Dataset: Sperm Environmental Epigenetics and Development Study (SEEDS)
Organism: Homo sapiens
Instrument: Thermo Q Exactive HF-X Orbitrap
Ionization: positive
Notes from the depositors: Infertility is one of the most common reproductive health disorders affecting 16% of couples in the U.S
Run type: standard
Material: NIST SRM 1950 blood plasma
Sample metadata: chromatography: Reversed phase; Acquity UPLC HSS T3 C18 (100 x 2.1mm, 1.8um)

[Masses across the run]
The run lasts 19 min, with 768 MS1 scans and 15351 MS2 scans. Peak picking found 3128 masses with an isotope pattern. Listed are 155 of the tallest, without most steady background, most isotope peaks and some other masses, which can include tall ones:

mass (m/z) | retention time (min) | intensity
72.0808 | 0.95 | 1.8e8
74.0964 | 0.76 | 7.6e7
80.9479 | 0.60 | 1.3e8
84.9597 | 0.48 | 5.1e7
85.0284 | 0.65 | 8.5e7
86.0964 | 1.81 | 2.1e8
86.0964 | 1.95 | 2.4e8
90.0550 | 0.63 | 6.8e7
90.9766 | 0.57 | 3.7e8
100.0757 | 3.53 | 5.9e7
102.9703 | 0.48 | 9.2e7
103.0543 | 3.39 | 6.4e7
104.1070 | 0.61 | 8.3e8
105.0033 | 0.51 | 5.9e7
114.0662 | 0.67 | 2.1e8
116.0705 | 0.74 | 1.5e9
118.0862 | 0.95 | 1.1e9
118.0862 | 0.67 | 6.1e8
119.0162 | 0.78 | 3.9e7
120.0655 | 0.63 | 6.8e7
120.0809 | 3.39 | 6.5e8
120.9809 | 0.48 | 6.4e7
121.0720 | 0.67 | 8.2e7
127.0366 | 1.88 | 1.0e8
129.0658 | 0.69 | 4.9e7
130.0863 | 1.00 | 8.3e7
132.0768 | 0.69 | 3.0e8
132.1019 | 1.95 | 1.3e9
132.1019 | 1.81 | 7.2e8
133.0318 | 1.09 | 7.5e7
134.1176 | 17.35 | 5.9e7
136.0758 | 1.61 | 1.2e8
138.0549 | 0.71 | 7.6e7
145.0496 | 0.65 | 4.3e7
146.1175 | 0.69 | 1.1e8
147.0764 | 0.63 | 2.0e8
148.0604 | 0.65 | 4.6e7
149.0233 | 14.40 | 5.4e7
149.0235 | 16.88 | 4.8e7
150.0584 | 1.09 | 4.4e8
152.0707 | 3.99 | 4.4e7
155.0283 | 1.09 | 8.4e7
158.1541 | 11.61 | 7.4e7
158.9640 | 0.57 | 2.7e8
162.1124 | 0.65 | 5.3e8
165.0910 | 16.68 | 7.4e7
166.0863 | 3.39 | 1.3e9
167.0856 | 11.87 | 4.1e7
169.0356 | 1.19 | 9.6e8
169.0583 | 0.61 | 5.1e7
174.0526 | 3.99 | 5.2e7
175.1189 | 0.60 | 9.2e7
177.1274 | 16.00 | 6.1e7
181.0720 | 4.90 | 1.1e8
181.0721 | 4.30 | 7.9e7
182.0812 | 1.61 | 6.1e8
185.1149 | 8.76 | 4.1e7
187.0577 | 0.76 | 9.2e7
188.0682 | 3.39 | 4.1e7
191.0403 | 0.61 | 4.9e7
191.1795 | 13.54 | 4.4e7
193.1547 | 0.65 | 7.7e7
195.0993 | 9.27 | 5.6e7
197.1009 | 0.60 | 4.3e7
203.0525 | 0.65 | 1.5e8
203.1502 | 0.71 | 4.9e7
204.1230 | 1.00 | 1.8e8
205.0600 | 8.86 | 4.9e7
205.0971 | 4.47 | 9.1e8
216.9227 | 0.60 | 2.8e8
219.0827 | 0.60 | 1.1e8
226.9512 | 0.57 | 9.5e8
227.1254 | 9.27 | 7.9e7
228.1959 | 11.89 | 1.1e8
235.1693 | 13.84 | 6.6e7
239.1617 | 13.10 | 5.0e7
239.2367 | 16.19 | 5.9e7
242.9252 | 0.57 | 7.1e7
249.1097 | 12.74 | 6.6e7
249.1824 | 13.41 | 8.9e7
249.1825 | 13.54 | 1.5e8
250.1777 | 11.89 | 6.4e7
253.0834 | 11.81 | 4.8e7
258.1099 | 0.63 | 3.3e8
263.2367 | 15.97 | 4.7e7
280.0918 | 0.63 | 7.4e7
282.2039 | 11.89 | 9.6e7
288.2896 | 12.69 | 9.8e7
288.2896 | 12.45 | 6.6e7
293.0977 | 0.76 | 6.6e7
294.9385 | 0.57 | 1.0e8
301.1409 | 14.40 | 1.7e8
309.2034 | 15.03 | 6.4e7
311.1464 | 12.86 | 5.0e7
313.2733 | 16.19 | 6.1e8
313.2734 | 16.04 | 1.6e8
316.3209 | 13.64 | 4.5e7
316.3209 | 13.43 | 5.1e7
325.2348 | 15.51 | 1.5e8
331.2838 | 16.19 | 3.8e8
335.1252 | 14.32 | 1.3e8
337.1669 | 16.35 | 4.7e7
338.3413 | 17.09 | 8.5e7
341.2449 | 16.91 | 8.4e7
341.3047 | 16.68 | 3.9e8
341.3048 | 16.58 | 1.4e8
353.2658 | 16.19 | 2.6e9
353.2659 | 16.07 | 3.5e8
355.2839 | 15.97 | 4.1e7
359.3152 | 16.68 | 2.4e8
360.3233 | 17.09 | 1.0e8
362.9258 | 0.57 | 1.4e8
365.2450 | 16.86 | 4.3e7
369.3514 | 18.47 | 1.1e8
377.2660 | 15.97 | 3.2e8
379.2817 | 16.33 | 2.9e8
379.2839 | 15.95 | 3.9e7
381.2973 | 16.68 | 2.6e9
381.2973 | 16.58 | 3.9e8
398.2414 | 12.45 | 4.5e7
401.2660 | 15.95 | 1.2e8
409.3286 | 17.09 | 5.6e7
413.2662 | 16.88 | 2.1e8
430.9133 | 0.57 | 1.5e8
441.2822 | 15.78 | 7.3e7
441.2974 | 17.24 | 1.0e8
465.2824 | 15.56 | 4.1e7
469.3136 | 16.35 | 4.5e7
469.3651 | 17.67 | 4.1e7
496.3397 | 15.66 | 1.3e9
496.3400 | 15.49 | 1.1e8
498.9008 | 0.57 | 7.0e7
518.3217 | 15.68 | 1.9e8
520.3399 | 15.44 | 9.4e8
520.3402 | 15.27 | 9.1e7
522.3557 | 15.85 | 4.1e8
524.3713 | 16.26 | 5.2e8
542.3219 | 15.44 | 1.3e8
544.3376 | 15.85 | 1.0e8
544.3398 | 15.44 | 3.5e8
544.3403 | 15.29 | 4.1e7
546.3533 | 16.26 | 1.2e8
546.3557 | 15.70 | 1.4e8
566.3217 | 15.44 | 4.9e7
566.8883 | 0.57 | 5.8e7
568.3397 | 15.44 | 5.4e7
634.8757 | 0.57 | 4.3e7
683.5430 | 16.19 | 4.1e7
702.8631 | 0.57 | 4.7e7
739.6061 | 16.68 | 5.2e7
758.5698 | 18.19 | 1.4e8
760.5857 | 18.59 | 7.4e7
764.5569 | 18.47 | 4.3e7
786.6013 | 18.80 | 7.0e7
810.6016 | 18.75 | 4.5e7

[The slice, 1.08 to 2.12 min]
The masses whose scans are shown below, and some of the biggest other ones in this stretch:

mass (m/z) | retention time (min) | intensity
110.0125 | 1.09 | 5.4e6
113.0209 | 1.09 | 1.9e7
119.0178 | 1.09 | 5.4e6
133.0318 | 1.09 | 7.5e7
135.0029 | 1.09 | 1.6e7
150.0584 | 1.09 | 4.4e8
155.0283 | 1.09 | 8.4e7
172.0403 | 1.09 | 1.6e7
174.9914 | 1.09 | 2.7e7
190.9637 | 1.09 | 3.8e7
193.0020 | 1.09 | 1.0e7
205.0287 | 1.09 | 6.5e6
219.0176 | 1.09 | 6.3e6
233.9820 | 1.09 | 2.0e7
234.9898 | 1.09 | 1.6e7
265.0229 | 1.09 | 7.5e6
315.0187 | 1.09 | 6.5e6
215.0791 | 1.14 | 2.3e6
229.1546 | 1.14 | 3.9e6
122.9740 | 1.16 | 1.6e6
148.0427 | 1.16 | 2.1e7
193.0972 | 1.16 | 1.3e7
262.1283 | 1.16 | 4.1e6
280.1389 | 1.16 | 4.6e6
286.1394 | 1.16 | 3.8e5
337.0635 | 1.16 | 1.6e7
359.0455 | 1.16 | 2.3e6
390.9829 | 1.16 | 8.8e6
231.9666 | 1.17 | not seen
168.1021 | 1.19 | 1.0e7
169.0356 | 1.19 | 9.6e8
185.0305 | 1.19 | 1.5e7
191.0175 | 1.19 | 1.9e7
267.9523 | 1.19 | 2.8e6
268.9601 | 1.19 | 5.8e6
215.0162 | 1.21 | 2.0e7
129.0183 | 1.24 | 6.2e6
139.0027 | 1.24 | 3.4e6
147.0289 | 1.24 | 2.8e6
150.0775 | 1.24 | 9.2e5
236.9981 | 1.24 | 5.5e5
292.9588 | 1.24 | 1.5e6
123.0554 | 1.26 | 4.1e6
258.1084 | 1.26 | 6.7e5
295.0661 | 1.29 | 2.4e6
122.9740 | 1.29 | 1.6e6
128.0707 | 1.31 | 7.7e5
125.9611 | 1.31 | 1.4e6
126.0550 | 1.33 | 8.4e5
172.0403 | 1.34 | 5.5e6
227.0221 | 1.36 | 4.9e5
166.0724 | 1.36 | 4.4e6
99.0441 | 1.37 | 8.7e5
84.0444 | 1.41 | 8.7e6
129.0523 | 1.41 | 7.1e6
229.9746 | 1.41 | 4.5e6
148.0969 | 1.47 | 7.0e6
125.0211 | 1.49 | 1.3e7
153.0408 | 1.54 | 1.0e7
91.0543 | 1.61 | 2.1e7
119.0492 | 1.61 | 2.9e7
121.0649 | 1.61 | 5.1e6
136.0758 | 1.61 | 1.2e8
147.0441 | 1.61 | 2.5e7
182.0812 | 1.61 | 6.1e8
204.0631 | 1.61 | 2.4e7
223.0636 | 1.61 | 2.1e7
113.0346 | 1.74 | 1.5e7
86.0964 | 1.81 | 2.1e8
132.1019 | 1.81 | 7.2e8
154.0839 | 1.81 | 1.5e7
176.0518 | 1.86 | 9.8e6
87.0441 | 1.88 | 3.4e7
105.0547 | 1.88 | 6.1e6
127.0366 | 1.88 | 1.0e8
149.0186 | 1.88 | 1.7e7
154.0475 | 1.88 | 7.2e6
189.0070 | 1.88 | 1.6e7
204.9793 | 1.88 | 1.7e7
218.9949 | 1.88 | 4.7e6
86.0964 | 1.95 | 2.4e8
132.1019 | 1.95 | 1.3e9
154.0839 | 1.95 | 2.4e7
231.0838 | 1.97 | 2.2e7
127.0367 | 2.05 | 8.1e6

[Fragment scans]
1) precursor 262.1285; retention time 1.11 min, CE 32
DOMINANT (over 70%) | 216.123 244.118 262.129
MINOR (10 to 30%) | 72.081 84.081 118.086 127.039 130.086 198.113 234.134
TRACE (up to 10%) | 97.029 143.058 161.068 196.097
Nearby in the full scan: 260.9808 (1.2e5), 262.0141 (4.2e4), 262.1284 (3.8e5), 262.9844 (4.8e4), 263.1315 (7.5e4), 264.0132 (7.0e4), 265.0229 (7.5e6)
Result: Ion formula C11H20NO6+; adduct and structure open. Estimated probability 1.00. Class: Carboxylic acids and derivatives.
Peak formulas, by exact mass:
- 72.081 C4H10N+
- 84.081 C5H10N+
- 97.029 C5H5O2+
- 118.086 C5H12NO2+
- 127.039 C6H7O3+
- 130.086 C6H12NO2+
- 196.097 C10H14NO3+
- 198.113 C10H16NO3+
- 216.123 C10H18NO4+
- 234.134 C10H20NO5+
- 244.118 C11H18NO5+
- 262.129 precursor

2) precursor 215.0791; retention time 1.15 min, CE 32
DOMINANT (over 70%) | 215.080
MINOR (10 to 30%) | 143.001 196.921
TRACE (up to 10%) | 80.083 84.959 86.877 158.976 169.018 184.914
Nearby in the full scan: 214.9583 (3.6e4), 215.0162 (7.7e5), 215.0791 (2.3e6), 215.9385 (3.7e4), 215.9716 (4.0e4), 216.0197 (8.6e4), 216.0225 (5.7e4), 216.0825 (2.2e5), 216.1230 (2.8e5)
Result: Ion formula C10H12N2NaO2+; adduct and structure open. Another ion of the same compound would help confirm this.

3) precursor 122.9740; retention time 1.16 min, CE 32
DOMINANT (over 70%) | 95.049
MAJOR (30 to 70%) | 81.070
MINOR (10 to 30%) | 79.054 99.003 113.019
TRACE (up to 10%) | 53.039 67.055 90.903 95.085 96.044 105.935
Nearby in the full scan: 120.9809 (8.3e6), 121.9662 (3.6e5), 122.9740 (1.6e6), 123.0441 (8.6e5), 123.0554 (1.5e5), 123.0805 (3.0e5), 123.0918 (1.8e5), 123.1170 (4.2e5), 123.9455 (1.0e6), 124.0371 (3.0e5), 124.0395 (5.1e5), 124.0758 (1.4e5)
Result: Unassigned. The spectrum may be mixed.

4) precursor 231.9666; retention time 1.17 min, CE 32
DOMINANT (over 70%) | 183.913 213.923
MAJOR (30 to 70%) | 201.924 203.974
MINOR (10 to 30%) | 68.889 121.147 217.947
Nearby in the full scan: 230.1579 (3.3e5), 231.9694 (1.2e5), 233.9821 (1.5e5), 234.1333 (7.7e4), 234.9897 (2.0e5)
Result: Likely inorganic or metal-containing ion. Estimated probability 0.65.

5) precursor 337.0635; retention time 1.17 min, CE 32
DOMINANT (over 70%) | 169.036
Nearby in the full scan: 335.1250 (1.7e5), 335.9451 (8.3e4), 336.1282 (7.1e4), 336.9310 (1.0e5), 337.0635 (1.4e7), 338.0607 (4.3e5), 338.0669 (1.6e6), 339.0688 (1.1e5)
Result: Ion formula C10H9N8O6+; adduct and structure open. Estimated probability 0.96.
Peak formulas, by exact mass:
- 169.036 C5H5N4O3+

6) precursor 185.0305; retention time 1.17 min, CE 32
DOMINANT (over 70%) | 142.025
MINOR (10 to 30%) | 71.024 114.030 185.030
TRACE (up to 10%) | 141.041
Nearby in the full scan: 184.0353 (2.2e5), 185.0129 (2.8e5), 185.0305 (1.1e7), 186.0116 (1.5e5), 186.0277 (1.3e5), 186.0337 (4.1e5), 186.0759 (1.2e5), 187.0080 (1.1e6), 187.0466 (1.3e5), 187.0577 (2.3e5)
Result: C5H5N4O4+; most likely C5H4N4O4 as [M+H]+. No structure assigned. Estimated probability 0.98.
Peak formulas, by exact mass:
- 71.024 C2H3N2O+
- 114.030 C3H4N3O2+
- 141.041 C4H5N4O2+
- 142.025 C4H4N3O3+
- 185.030 precursor
Structure candidates for C5H4N4O4 [M+H]+, most likely first:
- 5-Hydroxyisourate, O=C1N=C(O)C2(O)NC(O)=NC2=N1, p=0.36
- 1,3,6,8-Tetraazaspiro[4.4]nonane-2,4,7,9-tetrone, O=C1NC(=O)C2(N1)NC(=O)NC2=O, p=0.22
- 4-hydroxy-3,9-dihydropurine-2,6,8-trione, O=C1N=C2C(=O)NC(=O)NC2(O)N1, p=0.10
- O=C1NC(=O)C23NC(=O)NC2(N1)O3, p=0.07
- 8,8-dihydroxy-3H-purine-2,6-dione, O=c1[nH]c(=O)c2c([nH]1)=NC(O)(O)N=2, p=0.07
- none of these, p=0.18

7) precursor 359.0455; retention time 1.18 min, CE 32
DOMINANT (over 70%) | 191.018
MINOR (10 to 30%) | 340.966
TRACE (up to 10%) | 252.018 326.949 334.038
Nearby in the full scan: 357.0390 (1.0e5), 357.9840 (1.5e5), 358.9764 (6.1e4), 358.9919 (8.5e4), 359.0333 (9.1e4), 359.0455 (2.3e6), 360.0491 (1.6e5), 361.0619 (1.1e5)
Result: Ion formula C10H8N8NaO6+; adduct and structure open. Another ion of the same compound would help confirm this. Estimated probability 0.94.
Peak formulas, by exact mass:
- 191.018 C5H4N4NaO3+

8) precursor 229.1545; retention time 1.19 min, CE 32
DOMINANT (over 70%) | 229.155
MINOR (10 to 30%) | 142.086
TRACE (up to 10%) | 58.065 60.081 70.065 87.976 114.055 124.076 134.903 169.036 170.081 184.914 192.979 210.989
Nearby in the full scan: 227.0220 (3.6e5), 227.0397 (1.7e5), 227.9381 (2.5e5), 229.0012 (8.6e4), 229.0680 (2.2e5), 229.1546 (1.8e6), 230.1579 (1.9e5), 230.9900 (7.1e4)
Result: Tentatively Tmap, CC(C(=O)N1CCCC1C(=O)[O-])[N+](C)(C)C (C11H21N2O3, [M]+). Estimated probability 0.68.
Peak formulas, by exact mass:
- 58.065 C3H8N+
- 60.081 C3H10N+
- 70.065 C4H8N+
- 114.055 C5H8NO2+
- 124.076 C7H10NO+
- 142.086 C7H12NO2+
- 170.081 C8H12NO3+
- 229.155 precursor
Structure candidates for C11H20N2O3 [M]+, most likely first:
- Tmap, CC(C(=O)N1CCCC1C(=O)[O-])[N+](C)(C)C, p=0.68
- none of these, p=0.32

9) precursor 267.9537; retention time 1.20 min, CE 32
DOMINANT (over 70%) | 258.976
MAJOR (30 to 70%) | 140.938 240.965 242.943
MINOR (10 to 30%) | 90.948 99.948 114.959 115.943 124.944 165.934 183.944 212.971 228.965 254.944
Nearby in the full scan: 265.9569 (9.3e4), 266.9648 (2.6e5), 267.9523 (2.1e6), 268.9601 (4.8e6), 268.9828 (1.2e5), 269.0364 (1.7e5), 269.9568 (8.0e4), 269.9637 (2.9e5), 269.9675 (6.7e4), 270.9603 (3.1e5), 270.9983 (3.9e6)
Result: Best ion formula, uncertain: C7H5NNaO5P2+. Some main peaks are unassigned, so the spectrum may be mixed.

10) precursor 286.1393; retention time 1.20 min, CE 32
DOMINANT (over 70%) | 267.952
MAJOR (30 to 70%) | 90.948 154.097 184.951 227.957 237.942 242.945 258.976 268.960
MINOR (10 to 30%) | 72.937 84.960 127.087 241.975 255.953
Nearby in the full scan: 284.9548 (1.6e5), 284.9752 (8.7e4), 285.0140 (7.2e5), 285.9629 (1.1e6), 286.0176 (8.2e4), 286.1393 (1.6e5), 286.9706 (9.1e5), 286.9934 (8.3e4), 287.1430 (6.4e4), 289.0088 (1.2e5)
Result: Mass differences fit C5H8O4 to 154.097. Low-mass fragments fit 154.097 C7H12N3O+, 127.087 C6H11N2O+. The spectrum may be mixed.

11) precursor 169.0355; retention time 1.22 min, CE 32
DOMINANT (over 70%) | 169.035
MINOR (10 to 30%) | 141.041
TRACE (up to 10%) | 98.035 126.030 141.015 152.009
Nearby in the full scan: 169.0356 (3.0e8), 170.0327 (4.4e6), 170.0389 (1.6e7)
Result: C5H4N4O3, seen as [M+H]+. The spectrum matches Uric acid, O=c1[nH]c(=O)c2[nH]c(=O)[nH]c2[nH]1 (MSI level 2).
Peak formulas, by exact mass:
- 98.035 C3H4N3O+
- 126.030 C4H4N3O2+
- 141.041 C4H5N4O2+
- 169.035 precursor

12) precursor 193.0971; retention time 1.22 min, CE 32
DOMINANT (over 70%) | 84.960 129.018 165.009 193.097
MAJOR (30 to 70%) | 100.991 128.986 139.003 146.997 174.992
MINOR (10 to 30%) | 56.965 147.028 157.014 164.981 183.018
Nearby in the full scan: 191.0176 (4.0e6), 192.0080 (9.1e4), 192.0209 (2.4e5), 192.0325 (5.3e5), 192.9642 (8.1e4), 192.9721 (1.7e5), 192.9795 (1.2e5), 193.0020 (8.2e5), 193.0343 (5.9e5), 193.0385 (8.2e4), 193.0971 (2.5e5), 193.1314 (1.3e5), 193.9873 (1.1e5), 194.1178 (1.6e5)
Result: Ion formula C10H13N2O2+; adduct and structure open. A better scan would help confirm this. Some main peaks are unassigned, so the spectrum may be mixed. The spectrum may be mixed.

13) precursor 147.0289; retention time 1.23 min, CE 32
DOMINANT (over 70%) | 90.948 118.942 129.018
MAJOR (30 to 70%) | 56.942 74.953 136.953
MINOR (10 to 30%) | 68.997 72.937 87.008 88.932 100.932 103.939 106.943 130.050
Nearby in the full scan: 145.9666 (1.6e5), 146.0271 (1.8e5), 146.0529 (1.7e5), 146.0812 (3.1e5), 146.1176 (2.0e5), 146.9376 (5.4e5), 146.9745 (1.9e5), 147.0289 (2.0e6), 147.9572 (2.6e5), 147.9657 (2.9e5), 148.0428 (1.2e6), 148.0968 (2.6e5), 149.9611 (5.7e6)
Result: Tentatively Acetonedicarboxylic acid, O=C(O)CC(=O)CC(=O)O (C5H6O5, [M+H]+). Some main peaks are unassigned, so the spectrum may be mixed.

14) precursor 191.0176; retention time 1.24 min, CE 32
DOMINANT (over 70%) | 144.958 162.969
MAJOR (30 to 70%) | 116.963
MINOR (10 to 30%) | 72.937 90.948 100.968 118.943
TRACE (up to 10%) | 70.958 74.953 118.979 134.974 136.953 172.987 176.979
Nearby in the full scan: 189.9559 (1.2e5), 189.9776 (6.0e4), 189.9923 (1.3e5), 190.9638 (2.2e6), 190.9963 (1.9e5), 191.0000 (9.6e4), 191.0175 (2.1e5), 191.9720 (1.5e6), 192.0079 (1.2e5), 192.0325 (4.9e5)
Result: Elutes with scan 11, and together they fit one molecule, C5H4N4O3, as [M+H]+ there and [M+Na]+ here. That would make the ion C5H4N4NaO3+.

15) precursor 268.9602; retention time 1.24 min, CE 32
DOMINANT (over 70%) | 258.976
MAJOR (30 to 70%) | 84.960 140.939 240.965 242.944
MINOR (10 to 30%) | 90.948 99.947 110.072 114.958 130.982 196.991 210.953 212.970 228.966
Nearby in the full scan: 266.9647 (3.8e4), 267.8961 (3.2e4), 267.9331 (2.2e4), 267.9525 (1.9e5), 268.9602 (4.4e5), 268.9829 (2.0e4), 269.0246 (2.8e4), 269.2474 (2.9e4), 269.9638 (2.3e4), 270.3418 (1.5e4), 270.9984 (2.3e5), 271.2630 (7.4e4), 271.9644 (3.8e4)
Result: Likely inorganic or metal-containing ion. Estimated probability 0.80.

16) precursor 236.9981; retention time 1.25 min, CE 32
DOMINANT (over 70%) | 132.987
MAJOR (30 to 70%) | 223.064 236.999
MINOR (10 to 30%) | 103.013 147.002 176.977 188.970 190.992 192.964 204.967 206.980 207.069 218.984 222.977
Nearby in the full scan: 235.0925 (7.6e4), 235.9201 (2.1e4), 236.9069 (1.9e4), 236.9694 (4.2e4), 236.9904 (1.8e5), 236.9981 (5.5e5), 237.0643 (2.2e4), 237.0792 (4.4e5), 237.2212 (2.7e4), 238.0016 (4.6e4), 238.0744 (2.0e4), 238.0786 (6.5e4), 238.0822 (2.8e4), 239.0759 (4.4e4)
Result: No annotation. The spectrum may be mixed.

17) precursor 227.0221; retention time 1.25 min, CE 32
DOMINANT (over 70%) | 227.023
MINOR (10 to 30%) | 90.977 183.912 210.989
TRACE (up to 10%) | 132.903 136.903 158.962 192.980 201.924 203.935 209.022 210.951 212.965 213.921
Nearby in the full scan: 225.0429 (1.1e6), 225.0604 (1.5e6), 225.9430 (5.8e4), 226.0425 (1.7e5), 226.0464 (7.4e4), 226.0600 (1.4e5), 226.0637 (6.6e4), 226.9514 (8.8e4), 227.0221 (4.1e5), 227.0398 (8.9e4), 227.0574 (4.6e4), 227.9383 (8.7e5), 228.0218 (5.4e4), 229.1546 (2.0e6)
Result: Likely inorganic or metal-containing ion. Estimated probability 0.80.

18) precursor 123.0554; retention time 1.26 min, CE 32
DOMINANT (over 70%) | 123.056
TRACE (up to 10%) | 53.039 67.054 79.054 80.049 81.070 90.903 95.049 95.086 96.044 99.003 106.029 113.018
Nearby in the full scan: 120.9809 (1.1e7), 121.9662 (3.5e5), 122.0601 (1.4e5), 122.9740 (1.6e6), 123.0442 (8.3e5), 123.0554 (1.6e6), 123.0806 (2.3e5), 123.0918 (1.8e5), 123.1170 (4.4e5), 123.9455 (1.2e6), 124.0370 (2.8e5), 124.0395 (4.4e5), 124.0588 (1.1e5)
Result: Ion formula C6H7N2O+; adduct and structure open. The spectrum may be mixed.

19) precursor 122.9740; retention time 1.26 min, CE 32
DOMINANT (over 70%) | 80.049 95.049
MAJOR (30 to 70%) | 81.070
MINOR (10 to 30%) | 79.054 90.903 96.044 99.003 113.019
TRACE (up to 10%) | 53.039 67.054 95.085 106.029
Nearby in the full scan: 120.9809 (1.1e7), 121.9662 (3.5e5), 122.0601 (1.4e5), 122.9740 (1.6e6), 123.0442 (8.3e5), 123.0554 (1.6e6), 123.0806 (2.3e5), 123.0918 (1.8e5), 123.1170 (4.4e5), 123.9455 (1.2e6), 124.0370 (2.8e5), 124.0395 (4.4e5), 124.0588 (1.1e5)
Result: Unassigned. The spectrum may be mixed.

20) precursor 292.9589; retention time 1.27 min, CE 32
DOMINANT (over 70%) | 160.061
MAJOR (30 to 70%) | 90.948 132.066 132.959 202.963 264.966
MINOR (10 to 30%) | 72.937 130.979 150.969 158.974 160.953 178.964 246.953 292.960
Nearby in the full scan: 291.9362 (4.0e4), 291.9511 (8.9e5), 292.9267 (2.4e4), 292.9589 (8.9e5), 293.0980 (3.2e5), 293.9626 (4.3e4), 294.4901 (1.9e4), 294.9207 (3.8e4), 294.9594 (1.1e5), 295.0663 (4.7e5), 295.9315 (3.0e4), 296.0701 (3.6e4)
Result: Likely inorganic or metal-containing ion. Estimated probability 0.80.

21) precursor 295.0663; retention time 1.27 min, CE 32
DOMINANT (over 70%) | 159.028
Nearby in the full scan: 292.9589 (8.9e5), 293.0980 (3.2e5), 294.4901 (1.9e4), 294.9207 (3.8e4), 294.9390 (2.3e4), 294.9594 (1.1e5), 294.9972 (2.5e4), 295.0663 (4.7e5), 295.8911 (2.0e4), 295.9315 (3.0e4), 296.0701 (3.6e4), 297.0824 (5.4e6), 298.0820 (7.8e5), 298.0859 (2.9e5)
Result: Best ion formula, uncertain: C10H8N8NaO2+. A better scan would help confirm this. Estimated probability 0.85.
Peak formulas, by exact mass:
- 159.028 C5H4N4NaO+

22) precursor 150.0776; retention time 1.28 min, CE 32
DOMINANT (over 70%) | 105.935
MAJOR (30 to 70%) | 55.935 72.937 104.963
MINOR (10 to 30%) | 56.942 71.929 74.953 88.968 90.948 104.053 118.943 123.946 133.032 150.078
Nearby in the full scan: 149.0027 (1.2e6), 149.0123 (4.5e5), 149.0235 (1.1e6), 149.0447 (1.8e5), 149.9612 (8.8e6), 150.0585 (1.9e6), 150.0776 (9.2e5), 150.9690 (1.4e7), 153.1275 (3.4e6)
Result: Best ion formula, uncertain: C6H8N5+. May be an in-source fragment. Some main peaks are unassigned, so the spectrum may be mixed. The spectrum may be mixed.

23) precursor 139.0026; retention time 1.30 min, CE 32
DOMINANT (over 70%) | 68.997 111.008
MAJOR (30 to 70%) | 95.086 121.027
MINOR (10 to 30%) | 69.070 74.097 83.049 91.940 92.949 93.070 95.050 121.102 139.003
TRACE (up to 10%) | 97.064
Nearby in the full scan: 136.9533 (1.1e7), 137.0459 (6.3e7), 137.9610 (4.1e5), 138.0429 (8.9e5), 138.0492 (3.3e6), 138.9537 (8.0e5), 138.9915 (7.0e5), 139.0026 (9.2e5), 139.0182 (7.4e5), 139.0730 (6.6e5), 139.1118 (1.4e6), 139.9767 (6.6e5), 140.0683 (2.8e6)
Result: Best ion formula, uncertain: C6H3O4+. The spectrum may be mixed.

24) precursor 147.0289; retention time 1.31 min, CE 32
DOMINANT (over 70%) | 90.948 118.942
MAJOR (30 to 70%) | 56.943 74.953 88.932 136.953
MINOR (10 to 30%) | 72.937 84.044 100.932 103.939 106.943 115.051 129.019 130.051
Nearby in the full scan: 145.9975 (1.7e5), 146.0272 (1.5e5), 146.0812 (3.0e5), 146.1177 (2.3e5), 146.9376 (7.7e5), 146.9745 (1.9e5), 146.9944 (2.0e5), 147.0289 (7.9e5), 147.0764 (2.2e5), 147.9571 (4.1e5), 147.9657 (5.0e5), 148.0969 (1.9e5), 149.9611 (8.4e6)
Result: Ion formula C5H7O5+; adduct and structure open. Some main peaks are unassigned, so the spectrum may be mixed. The spectrum may be mixed.

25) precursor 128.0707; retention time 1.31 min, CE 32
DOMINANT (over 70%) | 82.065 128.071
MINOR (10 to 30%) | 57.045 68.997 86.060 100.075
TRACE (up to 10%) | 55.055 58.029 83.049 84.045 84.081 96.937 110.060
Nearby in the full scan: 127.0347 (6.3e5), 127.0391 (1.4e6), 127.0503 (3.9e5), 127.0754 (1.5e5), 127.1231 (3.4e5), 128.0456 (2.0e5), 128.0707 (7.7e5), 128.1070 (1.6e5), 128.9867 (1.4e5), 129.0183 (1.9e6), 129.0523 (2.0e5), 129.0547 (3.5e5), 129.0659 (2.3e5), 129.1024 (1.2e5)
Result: Ion formula C6H10NO2+; adduct and structure open. Estimated probability 1.00.
Peak formulas, by exact mass:
- 55.055 C4H7+
- 58.029 C2H4NO+
- 68.997 C3HO2+
- 82.065 C5H8N+
- 83.049 C5H7O+
- 84.045 C4H6NO+
- 84.081 C5H10N+
- 86.060 C4H8NO+
- 100.075 C5H10NO+
- 110.060 C6H8NO+
- 128.071 precursor

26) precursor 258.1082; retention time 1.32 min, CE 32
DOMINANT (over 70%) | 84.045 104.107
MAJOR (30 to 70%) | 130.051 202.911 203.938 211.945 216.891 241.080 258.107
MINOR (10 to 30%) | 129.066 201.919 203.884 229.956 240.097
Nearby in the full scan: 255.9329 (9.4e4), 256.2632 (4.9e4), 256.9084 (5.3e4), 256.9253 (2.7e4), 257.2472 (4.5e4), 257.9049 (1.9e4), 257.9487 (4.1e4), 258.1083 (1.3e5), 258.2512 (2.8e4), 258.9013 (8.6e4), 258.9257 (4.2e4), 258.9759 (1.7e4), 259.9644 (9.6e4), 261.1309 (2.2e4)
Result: C10H16N3O5+; most likely C10H15N3O5 as [M+H]+. No structure assigned.

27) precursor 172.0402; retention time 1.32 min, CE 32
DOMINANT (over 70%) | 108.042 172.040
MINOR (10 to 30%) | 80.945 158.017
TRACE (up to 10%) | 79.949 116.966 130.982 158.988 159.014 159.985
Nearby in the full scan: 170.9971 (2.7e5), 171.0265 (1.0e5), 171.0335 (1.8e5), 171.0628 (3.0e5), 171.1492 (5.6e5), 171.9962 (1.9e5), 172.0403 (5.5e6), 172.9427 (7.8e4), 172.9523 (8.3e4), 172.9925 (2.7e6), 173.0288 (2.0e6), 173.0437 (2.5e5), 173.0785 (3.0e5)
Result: Tentatively Methionine, CSCCC(N)C(=O)O (C5H11NO2S, [M+Na]+). Another ion of the same compound would help confirm this. Estimated probability 0.61.
Peak formulas, by exact mass:
- 108.042 C4H7NNaO+
- 172.040 precursor

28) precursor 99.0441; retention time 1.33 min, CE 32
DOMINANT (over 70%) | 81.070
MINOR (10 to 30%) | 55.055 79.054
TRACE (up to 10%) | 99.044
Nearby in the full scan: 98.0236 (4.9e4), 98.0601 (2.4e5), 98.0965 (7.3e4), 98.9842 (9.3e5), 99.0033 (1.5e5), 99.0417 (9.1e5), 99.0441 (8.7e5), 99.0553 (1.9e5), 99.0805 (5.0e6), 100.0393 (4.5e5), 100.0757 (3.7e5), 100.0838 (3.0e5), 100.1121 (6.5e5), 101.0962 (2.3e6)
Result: C5H7O2+; most likely C5H6O2 as [M+H]+. No structure assigned. Some main peaks are unassigned, so the spectrum may be mixed. The spectrum may be mixed.

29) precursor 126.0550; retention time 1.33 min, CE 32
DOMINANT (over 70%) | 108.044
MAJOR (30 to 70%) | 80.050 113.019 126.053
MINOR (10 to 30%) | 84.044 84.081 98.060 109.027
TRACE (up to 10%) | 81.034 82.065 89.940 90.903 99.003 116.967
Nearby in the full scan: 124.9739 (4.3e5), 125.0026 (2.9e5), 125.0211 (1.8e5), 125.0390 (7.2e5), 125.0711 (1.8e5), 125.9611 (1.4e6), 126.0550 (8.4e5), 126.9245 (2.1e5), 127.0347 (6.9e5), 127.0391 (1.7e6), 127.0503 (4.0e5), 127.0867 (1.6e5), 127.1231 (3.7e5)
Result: Mass differences fit H2O to 108.044, CH2O2 to 80.050. Low-mass fragments fit 108.044 C6H6NO+, 98.060 C5H8NO+, 84.044 C4H6NO+, 82.065 C5H8N+, 80.050 C5H6N+. Often a marker: 84.044 (glutamate or glutamine fragment); isomers are possible. The spectrum may be mixed.

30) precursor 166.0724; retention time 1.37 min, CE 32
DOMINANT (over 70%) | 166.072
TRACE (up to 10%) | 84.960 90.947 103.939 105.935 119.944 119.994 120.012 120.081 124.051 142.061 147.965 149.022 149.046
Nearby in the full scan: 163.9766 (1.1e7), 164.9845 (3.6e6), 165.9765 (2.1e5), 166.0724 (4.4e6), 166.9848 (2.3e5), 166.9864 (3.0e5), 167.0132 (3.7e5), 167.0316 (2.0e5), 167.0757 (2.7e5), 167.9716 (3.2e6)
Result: C6H8N5O+; most likely C6H7N5O as [M+H]+. No structure assigned. Estimated probability 0.98.
Peak formulas, by exact mass:
- 124.051 C5H6N3O+
- 149.046 C6H5N4O+
- 166.072 precursor
Structure candidates for C6H7N5O [M+H]+, most likely first:
- 7-MeG, Cn1cnc2nc(N)nc(O)c21, p=0.24
- 9-Methylguanine, Cn1cnc2c(O)nc(N)nc21, p=0.05
- none of these, p=0.71

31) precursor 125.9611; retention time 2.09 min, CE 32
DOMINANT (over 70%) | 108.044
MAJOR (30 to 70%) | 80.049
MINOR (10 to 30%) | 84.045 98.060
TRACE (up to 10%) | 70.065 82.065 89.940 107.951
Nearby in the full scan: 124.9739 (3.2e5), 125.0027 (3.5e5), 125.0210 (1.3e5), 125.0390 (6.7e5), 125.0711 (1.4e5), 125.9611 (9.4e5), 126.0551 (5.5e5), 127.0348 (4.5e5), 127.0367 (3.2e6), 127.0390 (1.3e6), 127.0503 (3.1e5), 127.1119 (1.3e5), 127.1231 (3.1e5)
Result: No confident match or formula.

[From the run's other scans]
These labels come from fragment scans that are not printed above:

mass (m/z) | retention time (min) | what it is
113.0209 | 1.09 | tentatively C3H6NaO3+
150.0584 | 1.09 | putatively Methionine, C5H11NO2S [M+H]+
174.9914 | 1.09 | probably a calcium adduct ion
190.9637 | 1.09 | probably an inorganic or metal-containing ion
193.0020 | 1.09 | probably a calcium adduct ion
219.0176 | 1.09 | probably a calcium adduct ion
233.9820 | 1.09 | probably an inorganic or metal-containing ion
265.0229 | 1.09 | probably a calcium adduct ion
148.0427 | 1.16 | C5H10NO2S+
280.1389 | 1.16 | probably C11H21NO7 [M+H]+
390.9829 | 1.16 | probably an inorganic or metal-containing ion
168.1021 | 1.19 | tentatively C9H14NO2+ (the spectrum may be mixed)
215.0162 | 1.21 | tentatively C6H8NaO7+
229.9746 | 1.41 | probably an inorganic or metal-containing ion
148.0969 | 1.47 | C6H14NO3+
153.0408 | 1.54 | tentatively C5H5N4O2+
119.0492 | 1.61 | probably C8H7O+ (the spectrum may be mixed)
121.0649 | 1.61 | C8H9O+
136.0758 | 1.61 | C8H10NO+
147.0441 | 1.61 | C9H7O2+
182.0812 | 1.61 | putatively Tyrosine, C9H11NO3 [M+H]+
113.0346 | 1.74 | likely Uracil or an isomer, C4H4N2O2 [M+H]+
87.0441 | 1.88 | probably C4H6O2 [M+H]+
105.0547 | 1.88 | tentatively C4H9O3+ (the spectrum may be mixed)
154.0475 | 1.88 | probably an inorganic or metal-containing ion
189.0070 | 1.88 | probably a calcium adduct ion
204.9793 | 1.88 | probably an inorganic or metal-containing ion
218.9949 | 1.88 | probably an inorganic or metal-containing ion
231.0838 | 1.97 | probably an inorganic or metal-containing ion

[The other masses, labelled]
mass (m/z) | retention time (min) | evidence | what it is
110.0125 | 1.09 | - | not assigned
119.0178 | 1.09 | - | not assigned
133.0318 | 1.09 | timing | probably [M+H-NH3]+ of the molecule that gives 150.0584 (putatively Methionine)
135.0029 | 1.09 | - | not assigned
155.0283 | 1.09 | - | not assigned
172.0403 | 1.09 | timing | probably [M+Na]+ of the molecule that gives 150.0584 (putatively Methionine)
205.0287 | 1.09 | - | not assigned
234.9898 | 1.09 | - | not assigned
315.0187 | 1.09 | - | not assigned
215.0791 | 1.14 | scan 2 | probably C10H12N2NaO2+
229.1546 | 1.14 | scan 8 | tentatively Tmap, C11H21N2O3 [M]+
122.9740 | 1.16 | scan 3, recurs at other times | not assigned (perhaps background, or a peak's tail)
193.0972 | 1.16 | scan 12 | probably C10H13N2O2+ (the spectrum may be mixed)
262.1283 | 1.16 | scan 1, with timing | probably [M+H-H2O]+ of the molecule that gives 280.1389 (C11H21NO7)
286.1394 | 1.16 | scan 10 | not assigned
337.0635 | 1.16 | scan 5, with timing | probably [2M+H]+ of the molecule that gives 169.0356 (putatively Uric acid)
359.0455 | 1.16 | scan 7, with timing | probably [2M+Na]+ of the molecule that gives 169.0356 (putatively Uric acid)
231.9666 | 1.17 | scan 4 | probably an inorganic or metal-containing ion (not in the survey scan, so doubtful)
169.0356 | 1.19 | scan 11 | putatively Uric acid, C5H4N4O3 [M+H]+
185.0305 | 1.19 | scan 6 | probably C5H4N4O4 [M+H]+
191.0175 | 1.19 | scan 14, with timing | probably [M+Na]+ of the molecule that gives 169.0356 (putatively Uric acid)
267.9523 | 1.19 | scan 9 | tentatively C7H5NNaO5P2+ (the spectrum may be mixed)
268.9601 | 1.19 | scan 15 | probably an inorganic or metal-containing ion
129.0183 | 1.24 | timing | probably [M+H-H2O]+ of the molecule that gives 147.0289 (tentatively Acetonedicarboxylic acid)
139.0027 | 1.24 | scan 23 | tentatively C6H3O4+ (the spectrum may be mixed)
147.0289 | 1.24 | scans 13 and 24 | tentatively Acetonedicarboxylic acid, C5H6O5 [M+H]+ (the spectrum may be mixed)
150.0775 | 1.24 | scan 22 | tentatively C6H8N5+ (the spectrum may be mixed)
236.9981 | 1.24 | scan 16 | not assigned
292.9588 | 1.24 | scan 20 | probably an inorganic or metal-containing ion
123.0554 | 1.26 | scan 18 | probably C6H7N2O+ (the spectrum may be mixed)
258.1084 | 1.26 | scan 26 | probably C10H15N3O5 [M+H]+
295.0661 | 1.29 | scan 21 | tentatively C10H8N8NaO2+
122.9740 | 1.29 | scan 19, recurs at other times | not assigned (perhaps background, or a peak's tail)
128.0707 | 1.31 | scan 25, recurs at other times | C6H10NO2+ (perhaps background, or a peak's tail)
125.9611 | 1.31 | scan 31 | not assigned
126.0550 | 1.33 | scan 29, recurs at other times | not assigned (perhaps background, or a peak's tail)
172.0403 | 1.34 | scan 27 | tentatively Methionine, C5H11NO2S [M+Na]+
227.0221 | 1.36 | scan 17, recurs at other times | probably an inorganic or metal-containing ion (perhaps background, or a peak's tail)
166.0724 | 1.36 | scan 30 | probably C6H7N5O [M+H]+
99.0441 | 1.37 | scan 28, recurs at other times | probably C5H6O2 [M+H]+ (the spectrum may be mixed) (perhaps background, or a peak's tail)
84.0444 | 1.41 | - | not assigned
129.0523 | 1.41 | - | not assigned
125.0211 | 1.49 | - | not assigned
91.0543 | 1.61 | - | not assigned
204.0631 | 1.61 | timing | probably [M+Na]+ of the molecule that gives 182.0812 (putatively Tyrosine)
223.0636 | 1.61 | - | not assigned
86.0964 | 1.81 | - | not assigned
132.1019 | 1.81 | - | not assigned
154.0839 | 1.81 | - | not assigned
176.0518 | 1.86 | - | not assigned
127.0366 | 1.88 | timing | probably [M+Na]+ of the molecule that gives 105.0547 (tentatively C4H8O3)
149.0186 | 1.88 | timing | probably [M+2Na-H]+ of the molecule that gives 105.0547 (tentatively C4H8O3)
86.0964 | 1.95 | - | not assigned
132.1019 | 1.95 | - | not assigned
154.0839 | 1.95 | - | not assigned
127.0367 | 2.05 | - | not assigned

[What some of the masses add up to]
- At 1.09 min, 3 masses probably come from one molecule, putatively Methionine (C5H11NO2S): 150.0584 [M+H]+, 172.0403 [M+Na]+ and 133.0318 [M+H-NH3]+.
- At 1.16 min, 2 masses probably come from one molecule, C11H21NO7: 280.1389 [M+H]+ and 262.1283 [M+H-H2O]+.
- At 1.19 min, 4 masses probably come from one molecule, putatively Uric acid (C5H4N4O3): 169.0356 [M+H]+, 191.0175 [M+Na]+, 337.0635 [2M+H]+ and 359.0455 [2M+Na]+.
- At 1.24 min, 2 masses probably come from one molecule, tentatively Acetonedicarboxylic acid (C5H6O5): 147.0289 [M+H]+ and 129.0183 [M+H-H2O]+.
- At 1.61 min, 2 masses probably come from one molecule, putatively Tyrosine (C9H11NO3): 182.0812 [M+H]+ and 204.0631 [M+Na]+.
- At 1.88 min, 3 masses probably come from one molecule, C4H8O3: 105.0547 [M+H]+, 127.0366 [M+Na]+ and 149.0186 [M+2Na-H]+.